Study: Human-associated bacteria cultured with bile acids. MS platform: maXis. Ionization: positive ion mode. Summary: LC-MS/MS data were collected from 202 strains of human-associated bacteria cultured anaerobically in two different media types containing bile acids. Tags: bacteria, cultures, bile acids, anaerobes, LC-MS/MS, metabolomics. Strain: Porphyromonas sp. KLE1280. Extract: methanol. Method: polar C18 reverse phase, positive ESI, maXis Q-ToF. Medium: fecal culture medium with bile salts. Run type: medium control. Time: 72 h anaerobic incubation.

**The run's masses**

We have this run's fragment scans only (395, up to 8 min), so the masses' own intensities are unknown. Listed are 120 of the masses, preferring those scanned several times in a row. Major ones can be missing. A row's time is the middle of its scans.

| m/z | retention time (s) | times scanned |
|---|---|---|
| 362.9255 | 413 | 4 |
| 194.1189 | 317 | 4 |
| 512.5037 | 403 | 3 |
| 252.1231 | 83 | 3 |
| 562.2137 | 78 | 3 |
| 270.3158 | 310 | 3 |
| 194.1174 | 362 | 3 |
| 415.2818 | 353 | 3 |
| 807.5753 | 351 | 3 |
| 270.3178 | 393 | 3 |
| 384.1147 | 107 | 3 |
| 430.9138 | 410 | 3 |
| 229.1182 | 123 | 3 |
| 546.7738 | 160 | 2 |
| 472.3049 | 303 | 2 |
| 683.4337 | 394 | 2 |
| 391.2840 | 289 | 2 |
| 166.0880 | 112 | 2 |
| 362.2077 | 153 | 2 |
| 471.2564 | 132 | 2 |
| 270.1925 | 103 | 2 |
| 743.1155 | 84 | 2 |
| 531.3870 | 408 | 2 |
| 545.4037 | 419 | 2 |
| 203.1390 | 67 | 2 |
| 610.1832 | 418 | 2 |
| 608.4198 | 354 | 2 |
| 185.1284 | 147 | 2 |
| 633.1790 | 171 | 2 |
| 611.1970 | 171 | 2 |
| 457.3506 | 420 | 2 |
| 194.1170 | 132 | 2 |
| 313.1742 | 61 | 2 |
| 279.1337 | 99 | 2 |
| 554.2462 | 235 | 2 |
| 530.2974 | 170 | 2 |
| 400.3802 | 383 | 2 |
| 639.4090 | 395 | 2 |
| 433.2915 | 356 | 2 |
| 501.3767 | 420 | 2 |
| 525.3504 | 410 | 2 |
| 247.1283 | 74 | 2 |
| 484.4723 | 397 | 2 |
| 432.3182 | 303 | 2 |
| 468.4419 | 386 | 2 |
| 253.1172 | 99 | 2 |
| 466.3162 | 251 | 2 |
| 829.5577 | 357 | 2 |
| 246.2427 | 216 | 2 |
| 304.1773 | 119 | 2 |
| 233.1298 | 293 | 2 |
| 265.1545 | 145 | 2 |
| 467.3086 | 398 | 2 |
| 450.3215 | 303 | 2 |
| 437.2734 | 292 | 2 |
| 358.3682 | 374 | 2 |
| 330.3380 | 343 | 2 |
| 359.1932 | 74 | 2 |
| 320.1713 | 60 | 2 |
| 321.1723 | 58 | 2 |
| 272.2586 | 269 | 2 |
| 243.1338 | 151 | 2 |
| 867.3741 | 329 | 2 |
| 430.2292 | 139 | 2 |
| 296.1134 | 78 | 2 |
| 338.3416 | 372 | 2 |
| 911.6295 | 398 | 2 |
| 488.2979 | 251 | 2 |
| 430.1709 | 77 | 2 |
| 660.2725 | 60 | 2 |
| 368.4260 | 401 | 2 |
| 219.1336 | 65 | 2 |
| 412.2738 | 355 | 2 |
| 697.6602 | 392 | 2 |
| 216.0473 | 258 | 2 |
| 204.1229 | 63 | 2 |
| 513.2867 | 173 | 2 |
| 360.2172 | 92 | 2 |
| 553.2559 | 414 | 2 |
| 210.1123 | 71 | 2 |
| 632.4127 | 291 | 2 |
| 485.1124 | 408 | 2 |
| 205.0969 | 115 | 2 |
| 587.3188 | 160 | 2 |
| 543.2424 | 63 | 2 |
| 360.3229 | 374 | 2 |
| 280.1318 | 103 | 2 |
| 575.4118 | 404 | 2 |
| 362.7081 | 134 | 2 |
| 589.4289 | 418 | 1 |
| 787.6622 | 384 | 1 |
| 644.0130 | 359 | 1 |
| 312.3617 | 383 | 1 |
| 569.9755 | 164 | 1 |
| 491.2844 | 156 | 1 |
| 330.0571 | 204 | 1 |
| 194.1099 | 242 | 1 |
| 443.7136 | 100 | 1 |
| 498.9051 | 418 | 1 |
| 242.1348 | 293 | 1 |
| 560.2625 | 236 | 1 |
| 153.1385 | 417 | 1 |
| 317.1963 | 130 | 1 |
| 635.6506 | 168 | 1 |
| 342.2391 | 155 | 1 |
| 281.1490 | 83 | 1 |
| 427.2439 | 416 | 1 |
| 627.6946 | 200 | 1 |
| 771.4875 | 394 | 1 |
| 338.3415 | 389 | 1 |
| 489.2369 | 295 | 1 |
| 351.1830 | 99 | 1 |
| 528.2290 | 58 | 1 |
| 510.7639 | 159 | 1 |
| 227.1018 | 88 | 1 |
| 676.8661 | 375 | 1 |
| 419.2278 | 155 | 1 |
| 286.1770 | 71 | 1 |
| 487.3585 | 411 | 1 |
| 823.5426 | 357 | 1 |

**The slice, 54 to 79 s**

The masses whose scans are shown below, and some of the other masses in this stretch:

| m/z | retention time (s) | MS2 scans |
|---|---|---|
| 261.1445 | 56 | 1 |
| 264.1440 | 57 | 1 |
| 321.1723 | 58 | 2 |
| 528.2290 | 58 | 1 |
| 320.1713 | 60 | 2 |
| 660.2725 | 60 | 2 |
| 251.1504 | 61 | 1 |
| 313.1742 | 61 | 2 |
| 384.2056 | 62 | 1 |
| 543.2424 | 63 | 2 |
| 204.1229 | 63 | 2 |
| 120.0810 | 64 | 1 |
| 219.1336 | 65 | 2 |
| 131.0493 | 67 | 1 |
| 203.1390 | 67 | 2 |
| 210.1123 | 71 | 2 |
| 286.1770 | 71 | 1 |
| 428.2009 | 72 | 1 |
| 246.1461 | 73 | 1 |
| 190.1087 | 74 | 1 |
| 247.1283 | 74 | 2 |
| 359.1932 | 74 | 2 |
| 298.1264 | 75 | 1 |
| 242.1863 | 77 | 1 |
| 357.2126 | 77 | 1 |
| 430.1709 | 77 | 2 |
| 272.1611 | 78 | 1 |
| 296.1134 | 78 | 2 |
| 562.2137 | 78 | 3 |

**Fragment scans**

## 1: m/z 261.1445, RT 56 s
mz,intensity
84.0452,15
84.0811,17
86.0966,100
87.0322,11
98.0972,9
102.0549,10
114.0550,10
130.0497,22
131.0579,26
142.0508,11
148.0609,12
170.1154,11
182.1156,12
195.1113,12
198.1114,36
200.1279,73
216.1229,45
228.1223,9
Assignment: Ion C11H21N2O5+, likely [M+H]+ of C11H20N2O5; structure open. Confidence 0.75.
Assigned peaks: m/z 84.0452 C4H6NO+; m/z 84.0811 C5H10N+; m/z 86.0966 C5H12N+; m/z 98.0972 C6H12N+; m/z 102.0549 C4H8NO2+; m/z 114.0550 C5H8NO2+; m/z 130.0497 C5H8NO3+; m/z 142.0508 C6H8NO3+; m/z 148.0609 C5H10NO4+; m/z 198.1114 C10H16NO3+ (CH5NO2 lost); m/z 200.1279 C10H18NO3+ (CH3NO2 lost); m/z 216.1229 C10H18NO4+ (CH3NO lost)

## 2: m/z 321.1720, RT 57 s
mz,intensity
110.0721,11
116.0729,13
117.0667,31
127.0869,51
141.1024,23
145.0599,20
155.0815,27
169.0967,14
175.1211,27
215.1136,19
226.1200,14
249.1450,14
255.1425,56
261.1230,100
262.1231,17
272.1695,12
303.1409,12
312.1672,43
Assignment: Low-mass fragments fit 141.1024 C7H13N2O+, 127.0869 C6H11N2O+. Formula: undetermined. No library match.

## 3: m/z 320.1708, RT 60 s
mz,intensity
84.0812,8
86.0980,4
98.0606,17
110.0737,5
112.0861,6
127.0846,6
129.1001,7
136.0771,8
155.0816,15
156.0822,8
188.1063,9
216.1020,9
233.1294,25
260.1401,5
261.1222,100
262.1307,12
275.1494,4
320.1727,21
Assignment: [M+H]+ of C15H21N5O3; a weak lead is N=C(N)NCCCC1NC(=O)C(Cc2ccc(O)cc2)NC1=O or something close to it. Confidence 0.63.
Assigned peaks: m/z 84.0812 C5H10N+; m/z 98.0606 C5H8NO+; m/z 112.0861 C5H10N3+; m/z 155.0816 C7H11N2O2+; m/z 188.1063 C12H14NO+; m/z 216.1020 C13H14NO2+; m/z 233.1294 C13H17N2O2+ (C2H5N3O lost); m/z 260.1401 C14H18N3O2+ (CH4N2O lost); m/z 262.1307 C12H16N5O2+ (C3H6O lost); m/z 275.1494 C14H19N4O2+ (CH3NO lost); m/z 320.1727 C15H22N5O3+ (precursor)

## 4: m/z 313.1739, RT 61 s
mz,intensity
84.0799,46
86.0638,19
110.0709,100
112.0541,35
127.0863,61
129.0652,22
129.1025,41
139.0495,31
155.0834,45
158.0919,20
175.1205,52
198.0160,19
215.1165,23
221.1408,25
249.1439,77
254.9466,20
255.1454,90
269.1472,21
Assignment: Low-mass fragments fit 139.0495 C6H7N2O2+, 129.1025 C6H13N2O+, 129.0652 C5H9N2O2+, 110.0709 C5H8N3+, 84.0799 C5H10N+. Formula: undetermined. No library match.

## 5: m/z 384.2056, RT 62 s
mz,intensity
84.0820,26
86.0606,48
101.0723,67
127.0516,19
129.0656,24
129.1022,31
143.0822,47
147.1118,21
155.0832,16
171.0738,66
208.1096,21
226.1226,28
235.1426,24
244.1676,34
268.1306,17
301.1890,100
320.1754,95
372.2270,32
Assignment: Low-mass fragments fit 147.1118 C6H15N2O2+, 129.0656 C5H9N2O2+, 86.0606 C4H8NO+. Formula: undetermined. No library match.

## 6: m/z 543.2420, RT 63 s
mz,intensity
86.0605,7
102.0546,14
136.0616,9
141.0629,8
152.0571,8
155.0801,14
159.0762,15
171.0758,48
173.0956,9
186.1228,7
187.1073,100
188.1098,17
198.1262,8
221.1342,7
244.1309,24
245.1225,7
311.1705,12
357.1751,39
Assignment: Ion C22H35N6O10+, likely [M+H]+ of C22H34N6O10; structure open. A better scan would help confirm this. Confidence 0.86.
Assigned peaks: m/z 86.0605 C4H8NO+; m/z 102.0546 C4H8NO2+; m/z 136.0616 C5H6N5+; m/z 152.0571 C5H6N5O+; m/z 155.0801 C5H9N5O+•; m/z 159.0762 C6H11N2O3+; m/z 171.0758 C7H11N2O3+; m/z 173.0956 C12H13O+; m/z 186.1228 C8H16N3O2+; m/z 187.1073 C8H15N2O3+

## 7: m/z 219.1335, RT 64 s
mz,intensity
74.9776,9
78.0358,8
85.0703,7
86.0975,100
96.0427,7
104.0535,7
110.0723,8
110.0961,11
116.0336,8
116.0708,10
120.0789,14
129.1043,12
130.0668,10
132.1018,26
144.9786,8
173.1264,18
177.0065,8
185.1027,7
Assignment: Ion C9H19N2O4+, likely [M+H]+ of C9H18N2O4; structure open.

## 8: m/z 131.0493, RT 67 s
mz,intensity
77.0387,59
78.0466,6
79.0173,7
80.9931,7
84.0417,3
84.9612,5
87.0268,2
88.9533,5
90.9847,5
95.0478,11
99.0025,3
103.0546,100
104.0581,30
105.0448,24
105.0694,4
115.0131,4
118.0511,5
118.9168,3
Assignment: Composition C9H7O+; not identified further. A better scan would help confirm this. Confidence 0.98.
Assigned peaks: m/z 77.0387 C6H5+ (C3H2O lost); m/z 79.0173 C5H3O+ (C4H4 lost); m/z 103.0546 C8H7+ (CO lost)

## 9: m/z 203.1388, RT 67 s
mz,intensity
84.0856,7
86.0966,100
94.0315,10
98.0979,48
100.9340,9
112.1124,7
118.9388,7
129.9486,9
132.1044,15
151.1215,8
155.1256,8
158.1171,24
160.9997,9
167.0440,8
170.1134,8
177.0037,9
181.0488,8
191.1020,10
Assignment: Best ion formula, uncertain: C9H19N2O3+. Confidence 0.89. Likely class: Carboxylic acids and derivatives.
Assigned peaks: m/z 86.0966 C5H12N+; m/z 112.1124 C7H14N+ (C2H5NO3 lost); m/z 158.1171 C8H16NO2+ (CH3NO lost)

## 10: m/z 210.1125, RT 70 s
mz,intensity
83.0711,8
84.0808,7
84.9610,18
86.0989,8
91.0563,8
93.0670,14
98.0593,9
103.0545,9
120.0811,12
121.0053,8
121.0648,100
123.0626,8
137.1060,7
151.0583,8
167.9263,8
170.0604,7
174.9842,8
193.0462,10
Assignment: Ion C11H16NO3+, likely [M+H]+ of C11H15NO3; structure open. Confidence 0.79.
Chance of each structure for C11H15NO3 [M+H]+: ethyl N-[2-(4-hydroxyphenyl)ethyl]carbamate, CCOC(=O)NCCc1ccc(O)cc1 (0.06); 2-hydroxy-N-[2-(4-hydroxyphenyl)ethyl]propanamide, CC(O)C(=O)NCCc1ccc(O)cc1 (0.04); something else (0.90)
Assigned peaks: m/z 84.0808 C5H10N+; m/z 98.0593 C5H8NO+; m/z 103.0545 C8H7+; m/z 120.0811 C8H10N+ (C3H6O3 lost); m/z 121.0648 C8H9O+ (C3H7NO2 lost)

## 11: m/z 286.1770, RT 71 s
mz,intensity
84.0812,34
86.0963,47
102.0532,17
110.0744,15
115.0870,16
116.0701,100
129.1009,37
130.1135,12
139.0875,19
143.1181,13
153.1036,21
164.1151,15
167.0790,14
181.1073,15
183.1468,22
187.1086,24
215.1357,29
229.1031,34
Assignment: Composition C13H24N3O4+; not identified further. A better scan would help confirm this.

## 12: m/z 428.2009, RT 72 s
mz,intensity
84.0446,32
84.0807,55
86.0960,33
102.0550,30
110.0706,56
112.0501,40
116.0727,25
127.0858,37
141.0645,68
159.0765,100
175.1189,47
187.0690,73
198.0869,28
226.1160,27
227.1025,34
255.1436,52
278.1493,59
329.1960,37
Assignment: Low-mass fragments fit 159.0765 C6H11N2O3+, 112.0501 C4H6N3O+, 110.0706 C5H8N3+, 102.0550 C4H8NO2+, 86.0960 C5H12N+, 84.0807 C5H10N+, 84.0446 C4H6NO+. Formula: undetermined. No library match.

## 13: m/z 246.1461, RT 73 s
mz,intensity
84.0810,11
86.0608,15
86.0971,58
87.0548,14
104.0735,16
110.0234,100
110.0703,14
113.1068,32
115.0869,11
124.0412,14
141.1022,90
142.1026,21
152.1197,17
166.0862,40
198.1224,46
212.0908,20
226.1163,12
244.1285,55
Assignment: [M+H]+ of C10H19N3O4; a weak lead is Asn-Leu, CC(C)CC(NC(=O)C(N)CC(N)=O)C(=O)O or something close to it. Confidence 0.50.
Chance of each structure for C10H19N3O4 [M+H]+: Asn-Leu, CC(C)CC(NC(=O)C(N)CC(N)=O)C(=O)O (0.41); Asparaginyl-Isoleucine, CCC(C)C(NC(=O)C(N)CC(N)=O)C(=O)O (0.03); something else (0.56)
Assigned peaks: m/z 84.0810 C5H10N+; m/z 86.0608 C4H8NO+; m/z 86.0971 C5H12N+; m/z 87.0548 C3H7N2O+; m/z 110.0234 C5H4NO2+; m/z 110.0703 C5H8N3+; m/z 113.1068 C6H13N2+; m/z 115.0869 C5H11N2O+; m/z 141.1022 C7H13N2O+; m/z 166.0862 C9H12NO2+

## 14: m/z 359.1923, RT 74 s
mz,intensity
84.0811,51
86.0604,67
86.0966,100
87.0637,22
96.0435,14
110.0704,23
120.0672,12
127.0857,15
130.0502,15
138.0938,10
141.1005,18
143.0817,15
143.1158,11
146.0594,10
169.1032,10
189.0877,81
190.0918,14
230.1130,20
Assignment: Ion C15H27N4O6+, likely [M+H]+ of C15H26N4O6; structure open. A better scan would help confirm this. Confidence 0.87.
Chance of each structure for C15H26N4O6 [M+H]+: CC(C)CC(NC(=O)CN)C(=O)N1CC(O)CC1C(=O)NCC(=O)O (in silico) (0.08); CCC(C)C(NC(=O)CN)C(=O)N1CC(O)CC1C(=O)NCC(=O)O (in silico) (0.03); something else (0.89)
Assigned peaks: m/z 84.0811 C5H10N+; m/z 86.0604 C4H8NO+; m/z 86.0966 C5H12N+; m/z 96.0435 C5H6NO+; m/z 110.0704 C5H8N3+; m/z 120.0672 C7H8N2+•; m/z 127.0857 C6H11N2O+; m/z 130.0502 C5H8NO3+; m/z 143.0817 C6H11N2O2+; m/z 146.0594 C9H8NO+; m/z 189.0877 C7H13N2O4+; m/z 230.1130 C9H16N3O4+

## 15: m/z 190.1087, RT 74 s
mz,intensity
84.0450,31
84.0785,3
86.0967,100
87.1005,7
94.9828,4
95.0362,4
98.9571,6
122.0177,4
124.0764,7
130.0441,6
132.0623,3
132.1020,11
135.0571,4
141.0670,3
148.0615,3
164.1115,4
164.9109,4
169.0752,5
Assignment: Composition C8H16NO4+; not identified further. A better scan would help confirm this. Confidence 0.93.
Assigned peaks: m/z 84.0450 C4H6NO+; m/z 86.0967 C5H12N+; m/z 124.0764 C7H10NO+; m/z 132.1020 C6H14NO2+ (C2H2O2 lost)

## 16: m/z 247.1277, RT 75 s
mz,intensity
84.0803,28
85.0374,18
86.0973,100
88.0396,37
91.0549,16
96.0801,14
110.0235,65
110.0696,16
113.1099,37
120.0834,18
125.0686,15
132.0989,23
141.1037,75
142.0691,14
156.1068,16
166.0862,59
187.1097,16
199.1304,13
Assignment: Composition C10H19N2O5+; not identified further. A better scan would help confirm this.

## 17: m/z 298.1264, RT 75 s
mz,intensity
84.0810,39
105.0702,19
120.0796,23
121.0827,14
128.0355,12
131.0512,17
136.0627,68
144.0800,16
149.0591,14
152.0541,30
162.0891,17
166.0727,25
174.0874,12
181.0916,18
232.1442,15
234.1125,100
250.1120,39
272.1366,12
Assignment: Best ion formula, uncertain: C18H20NOS+. Much of the strong signal is not assigned to this ion.

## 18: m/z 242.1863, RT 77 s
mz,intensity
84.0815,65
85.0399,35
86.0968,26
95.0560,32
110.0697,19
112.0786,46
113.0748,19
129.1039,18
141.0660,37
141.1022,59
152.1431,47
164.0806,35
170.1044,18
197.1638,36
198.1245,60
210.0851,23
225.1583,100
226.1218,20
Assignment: Best ion formula, uncertain: C12H24N3O2+. Confidence 0.54.
Assigned peaks: m/z 84.0815 C5H10N+; m/z 85.0399 C3H5N2O+; m/z 86.0968 C5H12N+; m/z 141.0660 C6H9N2O2+; m/z 141.1022 C7H13N2O+; m/z 152.1431 C10H18N+ (C2H6N2O2 lost); m/z 197.1638 C11H21N2O+ (CH3NO lost); m/z 198.1245 C9H16N3O2+ (C3H8 lost)

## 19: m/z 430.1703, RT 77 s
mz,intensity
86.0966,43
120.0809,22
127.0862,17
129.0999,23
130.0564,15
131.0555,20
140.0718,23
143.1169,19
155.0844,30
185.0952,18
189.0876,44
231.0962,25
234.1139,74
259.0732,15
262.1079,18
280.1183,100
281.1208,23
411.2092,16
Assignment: Composition C19H28NO10+; not identified further. A better scan would help confirm this.

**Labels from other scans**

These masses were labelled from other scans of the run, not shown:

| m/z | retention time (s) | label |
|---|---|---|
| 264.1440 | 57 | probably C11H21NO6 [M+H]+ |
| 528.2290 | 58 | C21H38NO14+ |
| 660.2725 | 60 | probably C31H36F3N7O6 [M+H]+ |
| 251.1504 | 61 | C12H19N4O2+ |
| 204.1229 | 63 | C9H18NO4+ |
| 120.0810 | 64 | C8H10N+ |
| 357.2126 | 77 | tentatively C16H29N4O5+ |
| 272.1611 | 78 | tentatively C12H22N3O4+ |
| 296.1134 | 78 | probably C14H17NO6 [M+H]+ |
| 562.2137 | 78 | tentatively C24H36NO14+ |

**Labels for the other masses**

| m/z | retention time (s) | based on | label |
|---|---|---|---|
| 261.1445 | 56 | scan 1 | probably C11H20N2O5 [M+H]+ |
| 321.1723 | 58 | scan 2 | not assigned |
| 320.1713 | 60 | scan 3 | tentatively N=C(N)NCCCC1NC(=O)C(Cc2ccc(O)cc2)NC1=O or an isomer, C15H21N5O3 [M+H]+ |
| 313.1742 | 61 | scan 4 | not assigned |
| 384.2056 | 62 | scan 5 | not assigned |
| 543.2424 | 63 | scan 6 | probably C22H34N6O10 [M+H]+ |
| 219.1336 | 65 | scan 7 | probably C9H18N2O4 [M+H]+ |
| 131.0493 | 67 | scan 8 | probably C9H7O+ |
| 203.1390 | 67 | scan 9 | tentatively C9H19N2O3+ |
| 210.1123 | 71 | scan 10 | probably C11H15NO3 [M+H]+ |
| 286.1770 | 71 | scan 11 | probably C13H24N3O4+ |
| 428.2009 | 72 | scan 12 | not assigned |
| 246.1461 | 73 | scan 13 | tentatively Asn-Leu or an isomer, C10H19N3O4 [M+H]+ |
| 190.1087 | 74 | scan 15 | probably C8H16NO4+ |
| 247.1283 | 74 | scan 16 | probably C10H19N2O5+ |
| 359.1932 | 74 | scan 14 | probably C15H26N4O6 [M+H]+ |
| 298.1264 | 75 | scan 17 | tentatively C18H20NOS+ (the spectrum may be mixed) |
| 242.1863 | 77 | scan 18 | tentatively C12H24N3O2+ |
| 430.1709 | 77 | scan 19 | probably C19H28NO10+ |